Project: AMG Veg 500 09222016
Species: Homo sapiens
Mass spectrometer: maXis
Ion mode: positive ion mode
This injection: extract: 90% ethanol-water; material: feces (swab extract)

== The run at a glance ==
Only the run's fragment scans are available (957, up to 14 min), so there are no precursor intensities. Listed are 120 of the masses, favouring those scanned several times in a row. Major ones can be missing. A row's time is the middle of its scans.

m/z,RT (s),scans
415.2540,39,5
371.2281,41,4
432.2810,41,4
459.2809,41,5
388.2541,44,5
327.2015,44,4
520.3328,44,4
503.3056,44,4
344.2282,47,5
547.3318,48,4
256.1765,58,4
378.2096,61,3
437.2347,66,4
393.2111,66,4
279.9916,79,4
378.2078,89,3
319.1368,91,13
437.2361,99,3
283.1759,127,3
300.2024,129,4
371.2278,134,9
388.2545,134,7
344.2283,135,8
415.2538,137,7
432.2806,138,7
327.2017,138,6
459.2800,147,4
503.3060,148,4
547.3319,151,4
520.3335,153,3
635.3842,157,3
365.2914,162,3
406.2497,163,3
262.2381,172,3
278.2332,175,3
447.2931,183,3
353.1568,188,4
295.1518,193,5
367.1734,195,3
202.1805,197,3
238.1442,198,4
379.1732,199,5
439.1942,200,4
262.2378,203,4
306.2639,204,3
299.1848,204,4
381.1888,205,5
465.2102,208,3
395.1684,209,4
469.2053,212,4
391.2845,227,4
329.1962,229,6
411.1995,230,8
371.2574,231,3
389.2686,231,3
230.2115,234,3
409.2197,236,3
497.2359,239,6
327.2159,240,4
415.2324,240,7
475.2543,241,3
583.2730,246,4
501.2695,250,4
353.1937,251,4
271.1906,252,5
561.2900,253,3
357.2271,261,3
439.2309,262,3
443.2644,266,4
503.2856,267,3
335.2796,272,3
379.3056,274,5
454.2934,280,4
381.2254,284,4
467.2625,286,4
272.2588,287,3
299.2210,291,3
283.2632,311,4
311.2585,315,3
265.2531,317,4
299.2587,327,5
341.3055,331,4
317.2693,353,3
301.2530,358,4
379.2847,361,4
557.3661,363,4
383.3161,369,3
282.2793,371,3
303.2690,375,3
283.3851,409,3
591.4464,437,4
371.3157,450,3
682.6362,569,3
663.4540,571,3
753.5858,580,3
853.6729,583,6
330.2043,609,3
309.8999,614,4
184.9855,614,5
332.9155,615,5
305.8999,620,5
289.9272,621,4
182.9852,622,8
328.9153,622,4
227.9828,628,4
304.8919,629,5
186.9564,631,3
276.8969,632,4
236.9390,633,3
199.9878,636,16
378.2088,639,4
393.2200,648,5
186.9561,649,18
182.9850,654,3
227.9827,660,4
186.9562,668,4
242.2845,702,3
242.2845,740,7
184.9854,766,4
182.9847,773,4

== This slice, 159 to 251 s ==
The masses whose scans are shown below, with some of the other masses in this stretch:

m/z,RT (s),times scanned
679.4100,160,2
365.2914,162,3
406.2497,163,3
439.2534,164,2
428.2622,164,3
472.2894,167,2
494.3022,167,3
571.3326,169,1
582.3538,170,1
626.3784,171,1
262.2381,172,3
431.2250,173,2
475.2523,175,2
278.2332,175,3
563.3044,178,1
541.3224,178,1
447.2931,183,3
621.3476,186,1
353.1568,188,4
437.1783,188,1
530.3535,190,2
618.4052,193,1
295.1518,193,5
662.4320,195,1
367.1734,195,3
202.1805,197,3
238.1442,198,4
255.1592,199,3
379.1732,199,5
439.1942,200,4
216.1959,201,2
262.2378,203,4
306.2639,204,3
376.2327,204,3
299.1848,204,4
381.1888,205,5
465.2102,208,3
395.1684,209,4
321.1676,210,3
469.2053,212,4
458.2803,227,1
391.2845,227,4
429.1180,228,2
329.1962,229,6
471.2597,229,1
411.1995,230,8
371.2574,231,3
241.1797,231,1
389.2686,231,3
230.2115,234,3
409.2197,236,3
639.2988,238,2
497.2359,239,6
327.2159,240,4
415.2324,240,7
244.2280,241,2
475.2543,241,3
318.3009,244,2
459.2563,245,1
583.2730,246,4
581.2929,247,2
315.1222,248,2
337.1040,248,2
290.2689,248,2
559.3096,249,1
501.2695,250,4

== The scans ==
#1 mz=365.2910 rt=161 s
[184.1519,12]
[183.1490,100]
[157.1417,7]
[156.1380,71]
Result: Ion formula C20H37N4O2+; adduct and structure open.
Annotated peaks:
- 183.1490 C10H19N2O+
- 156.1380 C9H18NO+

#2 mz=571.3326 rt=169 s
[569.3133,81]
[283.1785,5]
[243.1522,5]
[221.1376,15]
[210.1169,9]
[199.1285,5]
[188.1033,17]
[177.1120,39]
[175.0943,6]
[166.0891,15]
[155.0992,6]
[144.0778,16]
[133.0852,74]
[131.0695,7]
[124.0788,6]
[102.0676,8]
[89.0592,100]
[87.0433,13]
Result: Small ions: 89.0592 C4H9O2+, 87.0433 C4H7O2+. Formula: undetermined. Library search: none.

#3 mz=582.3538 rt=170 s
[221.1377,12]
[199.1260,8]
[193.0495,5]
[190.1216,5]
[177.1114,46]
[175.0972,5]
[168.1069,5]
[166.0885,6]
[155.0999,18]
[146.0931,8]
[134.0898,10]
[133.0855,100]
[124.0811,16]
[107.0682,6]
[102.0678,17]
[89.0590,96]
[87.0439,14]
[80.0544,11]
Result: Small ions: 89.0590 C4H9O2+, 87.0439 C4H7O2+. Formula: undetermined. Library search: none.

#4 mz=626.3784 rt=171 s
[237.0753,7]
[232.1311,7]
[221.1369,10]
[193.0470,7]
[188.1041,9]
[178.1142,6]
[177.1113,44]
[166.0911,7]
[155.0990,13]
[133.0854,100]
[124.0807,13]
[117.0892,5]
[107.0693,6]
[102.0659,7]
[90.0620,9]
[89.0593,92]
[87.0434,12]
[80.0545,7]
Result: Small ions: 107.0693 C4H11O3+, 89.0593 C4H9O2+, 87.0434 C4H7O2+. Formula: undetermined. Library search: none.

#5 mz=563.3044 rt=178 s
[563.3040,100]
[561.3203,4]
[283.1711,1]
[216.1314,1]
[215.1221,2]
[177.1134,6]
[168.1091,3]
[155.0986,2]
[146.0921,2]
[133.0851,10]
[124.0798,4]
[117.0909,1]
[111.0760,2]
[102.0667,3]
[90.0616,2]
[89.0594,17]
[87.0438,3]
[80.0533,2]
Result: Likely formula C25H48O12 ([M+Na]+, ion C25H48NaO12+). Another ion of the same compound would help confirm this.
Annotated peaks:
- 563.3040 C25H48NaO12+ (precursor)
- 133.0851 C6H13O3+
- 117.0909 C6H13O2+
- 89.0594 C4H9O2+
- 87.0438 C4H7O2+

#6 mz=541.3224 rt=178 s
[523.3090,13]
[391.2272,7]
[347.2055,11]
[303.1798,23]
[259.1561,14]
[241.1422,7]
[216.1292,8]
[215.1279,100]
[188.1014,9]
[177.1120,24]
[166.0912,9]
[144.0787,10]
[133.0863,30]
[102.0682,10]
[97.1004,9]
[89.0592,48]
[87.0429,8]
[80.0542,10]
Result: Appears at about the same time as scan 5, and together they fit one molecule, C25H48O12, as [M+Na]+ there and [M+H]+ here. That would make the ion C25H49O12+.
Annotated peaks:
- 523.3090 C25H47O11+ (loss of H2O)
- 347.2055 C17H31O7+
- 303.1798 C15H27O6+
- 241.1422 C13H21O4+
- 215.1279 C11H19O4+
- 177.1120 C8H17O4+
- 133.0863 C6H13O3+
- 97.1004 C7H13+
- 89.0592 C4H9O2+
- 87.0429 C4H7O2+
Candidates for C25H48O12 [M+H]+, with the chance of each:
- O=C(O)CCCCCCCC(=O)OCCOCCOCCOCCOCCOCCOCCOCCO (in silico) (0.17)
- not listed (0.83)

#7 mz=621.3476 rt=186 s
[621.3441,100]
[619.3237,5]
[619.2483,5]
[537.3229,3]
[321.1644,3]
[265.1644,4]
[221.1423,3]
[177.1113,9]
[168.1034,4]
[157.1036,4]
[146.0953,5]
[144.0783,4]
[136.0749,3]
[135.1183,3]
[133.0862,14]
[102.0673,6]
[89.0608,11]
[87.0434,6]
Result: Ion formula probably C30H53O13+.

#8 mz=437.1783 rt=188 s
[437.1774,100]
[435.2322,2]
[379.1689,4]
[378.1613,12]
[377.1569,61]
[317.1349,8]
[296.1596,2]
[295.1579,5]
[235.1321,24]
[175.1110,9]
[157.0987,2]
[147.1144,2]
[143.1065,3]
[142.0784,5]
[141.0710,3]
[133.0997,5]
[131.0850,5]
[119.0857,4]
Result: Likely formula C20H30O9 ([M+Na]+, ion C20H30NaO9+). Class: Carboxylic acids and derivatives.
Annotated peaks:
- 437.1774 C20H30NaO9+ (precursor)
- 377.1569 C18H26NaO7+ (loss of C2H4O2)
- 317.1349 C16H22NaO5+
- 235.1321 C14H19O3+
- 175.1110 C12H15O+
- 143.1065 C8H15O2+
- 131.0850 C10H11+
- 119.0857 C9H11+
Candidates for C20H30O9 [M+Na]+, with the chance of each:
- C=C(CCOC(C)=O)CC1CC(OC(C)=O)C(OC(C)=O)C(CCOC(C)=O)O1 (0.11)
- CC(=O)OC(C)CC(CC(CC1CC2CC(CC(=O)O2)O1)OC(C)=O)OC(C)=O (in silico) (0.09)
- CC(=O)OC(C)CC(CC(CC1CC(OC(C)=O)C=CO1)OC(C)=O)OC(C)=O (in silico) (0.05)
- C=CC(CC(COC(C)=O)OC(C)=O)OC(C=C)CC(COC(C)=O)OC(C)=O (0.04)
- not listed (0.71)

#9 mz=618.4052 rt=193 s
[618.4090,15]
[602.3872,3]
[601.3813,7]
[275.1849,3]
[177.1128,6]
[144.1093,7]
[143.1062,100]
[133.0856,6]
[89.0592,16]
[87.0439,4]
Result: [M+NH4]+ of C28H56O13, probably CCCCCC(=O)OCCOCCOCCOCCOCCOCCOCCOCCOCCOCCOCCO.
Annotated peaks:
- 618.4090 C28H60NO13+ (precursor)
- 143.1062 C8H15O2+ (piece *CCOC(=O)CCCCC)
- 133.0856 C6H13O3+ (piece *CCOCCOCCO)
- 89.0592 C4H9O2+ (piece *CCOCCO)
- 87.0439 C4H7O2+
Candidates for C28H56O13 [M+NH4]+, with the chance of each:
- CCCCCC(=O)OCCOCCOCCOCCOCCOCCOCCOCCOCCOCCOCCO (0.71)
- CCC(C)(C)C(=O)OCCOCCOCCOCCOCCOCCOCCOCCOCCOCCOCCO (0.03)
- not listed (0.26)

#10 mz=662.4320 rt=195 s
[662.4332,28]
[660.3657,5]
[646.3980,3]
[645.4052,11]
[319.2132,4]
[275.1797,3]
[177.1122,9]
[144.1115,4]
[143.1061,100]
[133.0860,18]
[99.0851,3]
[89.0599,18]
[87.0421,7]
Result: [M+NH4]+ of C30H60O14, probably CCCCCC(=O)OCCOCCOCCOCCOCCOCCOCCOCCOCCOCCOCCOCCO. Class: Fatty Acyls.
Annotated peaks:
- 662.4332 C30H64NO14+ (precursor)
- 645.4052 C30H61O14+ (loss of NH3)
- 177.1122 C8H17O4+ (piece *CCOCCOCCOCCO)
- 143.1061 C8H15O2+ (piece *CCOC(=O)CCCCC)
- 133.0860 C6H13O3+ (piece *CCOCCOCCO)
- 89.0599 C4H9O2+ (piece *CCOCCO)
Candidates for C30H60O14 [M+NH4]+, with the chance of each:
- CCCCCC(=O)OCCOCCOCCOCCOCCOCCOCCOCCOCCOCCOCCOCCO (0.71)
- not listed (0.29)

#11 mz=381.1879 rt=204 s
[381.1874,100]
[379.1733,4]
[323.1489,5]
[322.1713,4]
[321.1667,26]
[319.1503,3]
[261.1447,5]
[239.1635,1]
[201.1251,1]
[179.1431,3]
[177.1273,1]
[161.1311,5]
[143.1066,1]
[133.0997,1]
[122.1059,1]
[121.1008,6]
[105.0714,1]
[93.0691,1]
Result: Likely formula C18H30O7 ([M+Na]+, ion C18H30NaO7+).
Annotated peaks:
- 381.1874 C18H30NaO7+ (precursor)
- 321.1667 C16H26NaO5+ (loss of C2H4O2)
- 319.1503 C16H24NaO5+ (loss of C2H6O2)
- 261.1447 C14H22NaO3+
- 239.1635 C14H23O3+
- 201.1251 C12H18NaO+
- 179.1431 C12H19O+
- 177.1273 C12H17O+
- 161.1311 C12H17+
- 143.1066 C8H15O2+
- 121.1008 C9H13+
- 93.0691 C7H9+

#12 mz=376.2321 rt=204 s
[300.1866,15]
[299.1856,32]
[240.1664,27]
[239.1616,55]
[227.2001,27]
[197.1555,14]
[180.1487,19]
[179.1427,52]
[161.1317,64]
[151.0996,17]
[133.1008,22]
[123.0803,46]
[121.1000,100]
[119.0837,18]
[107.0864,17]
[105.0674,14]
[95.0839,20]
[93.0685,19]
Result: Comes out with scan 11, and the two masses fit one molecule, C18H30O7, as [M+Na]+ there and [M+NH4]+ here. That would make the ion C18H34NO7+.
Annotated peaks:
- 299.1856 C16H27O5+ (loss of C2H7NO2)
- 227.2001 C14H27O2+
- 179.1427 C12H19O+
- 161.1317 C12H17+
- 151.0996 C9H13NO+•
- 133.1008 C10H13+
- 123.0803 C8H11O+
- 121.1000 C9H13+

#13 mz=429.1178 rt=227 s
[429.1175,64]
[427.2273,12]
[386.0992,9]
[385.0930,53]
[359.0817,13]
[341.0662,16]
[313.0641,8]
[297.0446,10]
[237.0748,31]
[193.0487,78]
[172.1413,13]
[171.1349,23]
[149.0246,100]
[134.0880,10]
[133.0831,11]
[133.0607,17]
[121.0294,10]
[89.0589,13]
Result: Ion formula probably C22H21O9+. A better scan would help confirm this.

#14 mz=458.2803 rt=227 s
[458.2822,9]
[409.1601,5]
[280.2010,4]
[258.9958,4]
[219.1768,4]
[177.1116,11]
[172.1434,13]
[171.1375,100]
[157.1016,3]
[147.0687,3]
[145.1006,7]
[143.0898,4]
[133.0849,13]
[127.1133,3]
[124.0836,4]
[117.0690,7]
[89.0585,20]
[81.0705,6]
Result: Small ions: 145.1006 C11H13+, 117.0690 C9H9+, 89.0585 C4H9O2+, 81.0705 C6H9+. Formula: undetermined. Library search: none.

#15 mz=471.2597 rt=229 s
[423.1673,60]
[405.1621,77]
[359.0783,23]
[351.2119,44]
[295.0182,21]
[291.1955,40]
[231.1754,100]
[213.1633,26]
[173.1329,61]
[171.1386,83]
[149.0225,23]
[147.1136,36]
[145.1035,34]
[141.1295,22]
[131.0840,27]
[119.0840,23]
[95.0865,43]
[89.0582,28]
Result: Mass differences fit C6H12O6 to 291.1955. Formula: undetermined. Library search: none.

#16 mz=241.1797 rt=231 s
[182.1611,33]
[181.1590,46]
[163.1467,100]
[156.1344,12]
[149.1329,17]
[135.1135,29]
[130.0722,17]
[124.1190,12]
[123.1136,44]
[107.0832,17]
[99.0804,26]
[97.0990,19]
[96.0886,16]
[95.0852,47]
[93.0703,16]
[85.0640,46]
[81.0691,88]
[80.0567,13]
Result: Likely formula C14H24O3 ([M+H]+, ion C14H25O3+).
Annotated peaks:
- 181.1590 C12H21O+ (loss of C2H4O2)
- 163.1467 C12H19+ (loss of C2H6O3)
- 149.1329 C11H17+ (loss of C3H8O3)
- 99.0804 C6H11O+
- 95.0852 C7H11+
- 93.0703 C7H9+
- 85.0640 C5H9O+
- 81.0691 C6H9+

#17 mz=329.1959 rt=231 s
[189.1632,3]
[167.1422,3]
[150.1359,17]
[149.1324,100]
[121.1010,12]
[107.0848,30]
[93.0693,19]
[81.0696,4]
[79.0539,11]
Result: Likely formula C17H28O6 ([M+H]+, ion C17H29O6+). Class: Carboxylic acids and derivatives.
Annotated peaks:
- 149.1324 C11H17+
- 121.1010 C9H13+
- 107.0848 C8H11+
- 93.0693 C7H9+
- 81.0696 C6H9+
- 79.0539 C6H7+

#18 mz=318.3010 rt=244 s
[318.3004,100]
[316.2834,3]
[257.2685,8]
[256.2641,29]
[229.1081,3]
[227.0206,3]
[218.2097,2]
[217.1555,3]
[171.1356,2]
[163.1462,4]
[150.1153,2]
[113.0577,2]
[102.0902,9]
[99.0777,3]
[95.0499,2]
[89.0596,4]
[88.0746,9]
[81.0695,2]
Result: Ion formula probably C18H40NO3+.
Annotated peaks:
- 318.3004 C18H40NO3+ (precursor)
- 256.2641 C16H34NO+ (loss of C2H6O2)
- 218.2097 C12H28NO2+
- 102.0902 C5H12NO+
- 88.0746 C4H10NO+
- 81.0695 C6H9+

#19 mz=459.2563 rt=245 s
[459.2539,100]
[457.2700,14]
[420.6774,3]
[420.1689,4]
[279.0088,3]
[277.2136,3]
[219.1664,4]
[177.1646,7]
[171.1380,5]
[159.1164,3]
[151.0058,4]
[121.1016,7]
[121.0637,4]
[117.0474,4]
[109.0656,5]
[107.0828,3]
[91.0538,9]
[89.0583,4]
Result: Small ions: 171.1380 C10H19O2+, 159.1164 C12H15+, 121.1016 C9H13+, 91.0538 C7H7+. Formula: undetermined. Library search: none.

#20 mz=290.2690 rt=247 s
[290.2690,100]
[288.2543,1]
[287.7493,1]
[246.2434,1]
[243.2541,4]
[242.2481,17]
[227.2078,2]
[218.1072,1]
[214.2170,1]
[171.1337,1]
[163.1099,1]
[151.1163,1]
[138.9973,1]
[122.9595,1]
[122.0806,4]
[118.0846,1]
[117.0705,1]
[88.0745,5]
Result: Likely formula C16H35NO3 ([M+H]+, ion C16H36NO3+). A better scan would help confirm this.
Annotated peaks:
- 290.2690 C16H36NO3+ (precursor)
- 242.2481 C15H32NO+ (loss of CH4O2)
- 214.2170 C13H28NO+ (loss of C3H8O2)
- 122.0806 C4H12NO3+
- 88.0745 C4H10NO+

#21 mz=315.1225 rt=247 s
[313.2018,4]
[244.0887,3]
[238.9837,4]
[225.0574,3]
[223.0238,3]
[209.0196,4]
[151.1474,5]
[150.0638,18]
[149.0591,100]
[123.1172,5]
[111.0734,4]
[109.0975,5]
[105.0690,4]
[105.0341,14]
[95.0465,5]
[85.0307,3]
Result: Tentatively Diethylene glycol dibenzoate, O=C(OCCOCCOC(=O)c1ccccc1)c1ccccc1 or a related isomer (C18H18O5, [M+H]+). A better scan would help confirm this.
Annotated peaks:
- 149.0591 C9H9O2+
Candidates for C18H18O5 [M+H]+, with the chance of each:
- Diethylene glycol dibenzoate, O=C(OCCOCCOC(=O)c1ccccc1)c1ccccc1 (0.32)
- not listed (0.68)

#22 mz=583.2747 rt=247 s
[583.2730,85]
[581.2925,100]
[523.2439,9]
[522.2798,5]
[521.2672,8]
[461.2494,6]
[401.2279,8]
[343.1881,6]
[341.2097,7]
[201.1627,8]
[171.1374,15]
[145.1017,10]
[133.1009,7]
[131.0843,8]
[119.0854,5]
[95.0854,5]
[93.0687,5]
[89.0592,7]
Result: Small ions: 133.1009 C10H13+, 131.0843 C10H11+, 119.0854 C9H11+, 95.0854 C7H11+, 89.0592 C4H9O2+. Formula: undetermined. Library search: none.

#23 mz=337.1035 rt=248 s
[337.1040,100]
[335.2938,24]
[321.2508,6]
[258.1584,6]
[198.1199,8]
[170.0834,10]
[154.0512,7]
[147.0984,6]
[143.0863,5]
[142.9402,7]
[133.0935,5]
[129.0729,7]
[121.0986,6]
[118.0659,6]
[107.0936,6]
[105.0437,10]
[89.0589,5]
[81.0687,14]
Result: Appears at about the same time as scan 21, and the two masses fit one molecule, C18H18O5, as [M+H]+ there and [M+Na]+ here. The ion is then C18H18NaO5+.

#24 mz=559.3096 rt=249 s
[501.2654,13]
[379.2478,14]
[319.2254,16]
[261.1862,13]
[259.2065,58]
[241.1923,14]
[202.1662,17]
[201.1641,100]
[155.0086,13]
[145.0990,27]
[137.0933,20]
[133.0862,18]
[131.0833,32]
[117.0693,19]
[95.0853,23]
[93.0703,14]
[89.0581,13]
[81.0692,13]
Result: Small ions: 133.0862 C6H13O3+, 117.0693 C9H9+, 95.0853 C7H11+, 93.0703 C7H9+, 81.0692 C6H9+. Formula: undetermined. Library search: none.

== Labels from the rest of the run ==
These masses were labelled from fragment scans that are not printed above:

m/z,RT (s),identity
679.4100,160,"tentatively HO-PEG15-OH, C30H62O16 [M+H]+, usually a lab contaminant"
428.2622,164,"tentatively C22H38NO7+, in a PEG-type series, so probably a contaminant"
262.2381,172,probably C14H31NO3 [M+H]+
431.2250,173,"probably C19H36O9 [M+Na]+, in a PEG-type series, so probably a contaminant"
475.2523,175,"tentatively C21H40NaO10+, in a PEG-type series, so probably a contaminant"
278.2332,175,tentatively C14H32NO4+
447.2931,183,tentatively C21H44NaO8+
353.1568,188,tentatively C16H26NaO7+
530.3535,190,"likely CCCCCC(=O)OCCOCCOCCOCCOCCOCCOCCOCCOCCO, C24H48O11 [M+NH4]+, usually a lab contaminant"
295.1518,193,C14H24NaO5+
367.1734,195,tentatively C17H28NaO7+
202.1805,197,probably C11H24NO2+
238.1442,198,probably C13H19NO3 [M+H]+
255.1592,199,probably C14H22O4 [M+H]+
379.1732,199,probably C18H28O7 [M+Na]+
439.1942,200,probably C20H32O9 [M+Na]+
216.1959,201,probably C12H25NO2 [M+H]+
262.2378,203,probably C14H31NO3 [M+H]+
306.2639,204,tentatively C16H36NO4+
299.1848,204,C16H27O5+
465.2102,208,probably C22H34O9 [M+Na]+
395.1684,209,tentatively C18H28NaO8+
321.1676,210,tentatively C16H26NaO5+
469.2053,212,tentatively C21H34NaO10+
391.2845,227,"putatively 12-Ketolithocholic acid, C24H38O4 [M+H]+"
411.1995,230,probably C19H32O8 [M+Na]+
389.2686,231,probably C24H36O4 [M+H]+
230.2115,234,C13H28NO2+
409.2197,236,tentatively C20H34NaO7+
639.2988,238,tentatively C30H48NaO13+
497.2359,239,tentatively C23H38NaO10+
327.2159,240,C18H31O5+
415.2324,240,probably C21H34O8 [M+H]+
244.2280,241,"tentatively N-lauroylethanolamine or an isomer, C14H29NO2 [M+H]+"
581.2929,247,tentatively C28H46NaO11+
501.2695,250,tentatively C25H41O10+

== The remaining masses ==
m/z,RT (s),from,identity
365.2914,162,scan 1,C20H37N4O2+
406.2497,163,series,"probably an ethoxylated polymer, one of a series 44.026 Da apart in neutral mass"
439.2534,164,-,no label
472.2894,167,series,"probably an ethoxylated polymer, one of a series 44.026 Da apart in neutral mass"
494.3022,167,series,"probably an ethoxylated polymer, one of a series 44.026 Da apart in neutral mass"
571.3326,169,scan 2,no label
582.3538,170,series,"probably an ethoxylated polymer, one of a series 44.026 Da apart in neutral mass"
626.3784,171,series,"probably an ethoxylated polymer, one of a series 44.026 Da apart in neutral mass"
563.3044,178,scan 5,"probably C25H48O12 [M+Na]+, in a PEG-type series, so probably a contaminant"
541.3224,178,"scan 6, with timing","probably [M+H]+ of the molecule that gives 563.3044 (C25H48O12), in a PEG-type series, so probably a contaminant"
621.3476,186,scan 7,tentatively C30H53O13+
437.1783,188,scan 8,probably C20H30O9 [M+Na]+
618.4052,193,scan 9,"likely CCCCCC(=O)OCCOCCOCCOCCOCCOCCOCCOCCOCCOCCOCCO, C28H56O13 [M+NH4]+, usually a lab contaminant"
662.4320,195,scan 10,"likely CCCCCC(=O)OCCOCCOCCOCCOCCOCCOCCOCCOCCOCCOCCOCCO, C30H60O14 [M+NH4]+, usually a lab contaminant"
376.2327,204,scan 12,probably C18H30O7 [M+NH4]+
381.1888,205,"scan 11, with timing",probably [M+Na]+ of the molecule that gives 376.2327 (C18H30O7)
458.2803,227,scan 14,no label
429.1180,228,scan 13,tentatively C22H21O9+
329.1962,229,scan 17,probably C17H28O6 [M+H]+
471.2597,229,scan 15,no label
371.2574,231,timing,probably [M+H-H2O]+ of the molecule that gives 389.2686 (C24H36O4)
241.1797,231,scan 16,probably C14H24O3 [M+H]+
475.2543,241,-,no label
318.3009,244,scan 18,tentatively C18H40NO3+
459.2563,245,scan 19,no label
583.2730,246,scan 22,no label
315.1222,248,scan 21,"tentatively Diethylene glycol dibenzoate or an isomer, C18H18O5 [M+H]+, usually a lab contaminant"
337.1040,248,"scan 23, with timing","probably [M+Na]+ of the molecule that gives 315.1222 (tentatively Diethylene glycol dibenzoate or an isomer), usually a lab contaminant"
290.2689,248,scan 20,probably C16H35NO3 [M+H]+
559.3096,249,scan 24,no label

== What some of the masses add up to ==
- At 178 s, 2 masses probably come from one molecule, C25H48O12, in a PEG-type series, so probably a contaminant: 563.3044 [M+Na]+ and 541.3224 [M+H]+.
- At 204 s, 2 masses probably come from one molecule, C18H30O7: 376.2327 [M+NH4]+ and 381.1888 [M+Na]+.
- At 231 s, 2 masses probably come from one molecule, C24H36O4: 389.2686 [M+H]+ and 371.2574 [M+H-H2O]+.
- At 248 s, 2 masses probably come from one molecule, tentatively Diethylene glycol dibenzoate or an isomer (C18H18O5), usually a lab contaminant: 315.1222 [M+H]+ and 337.1040 [M+Na]+.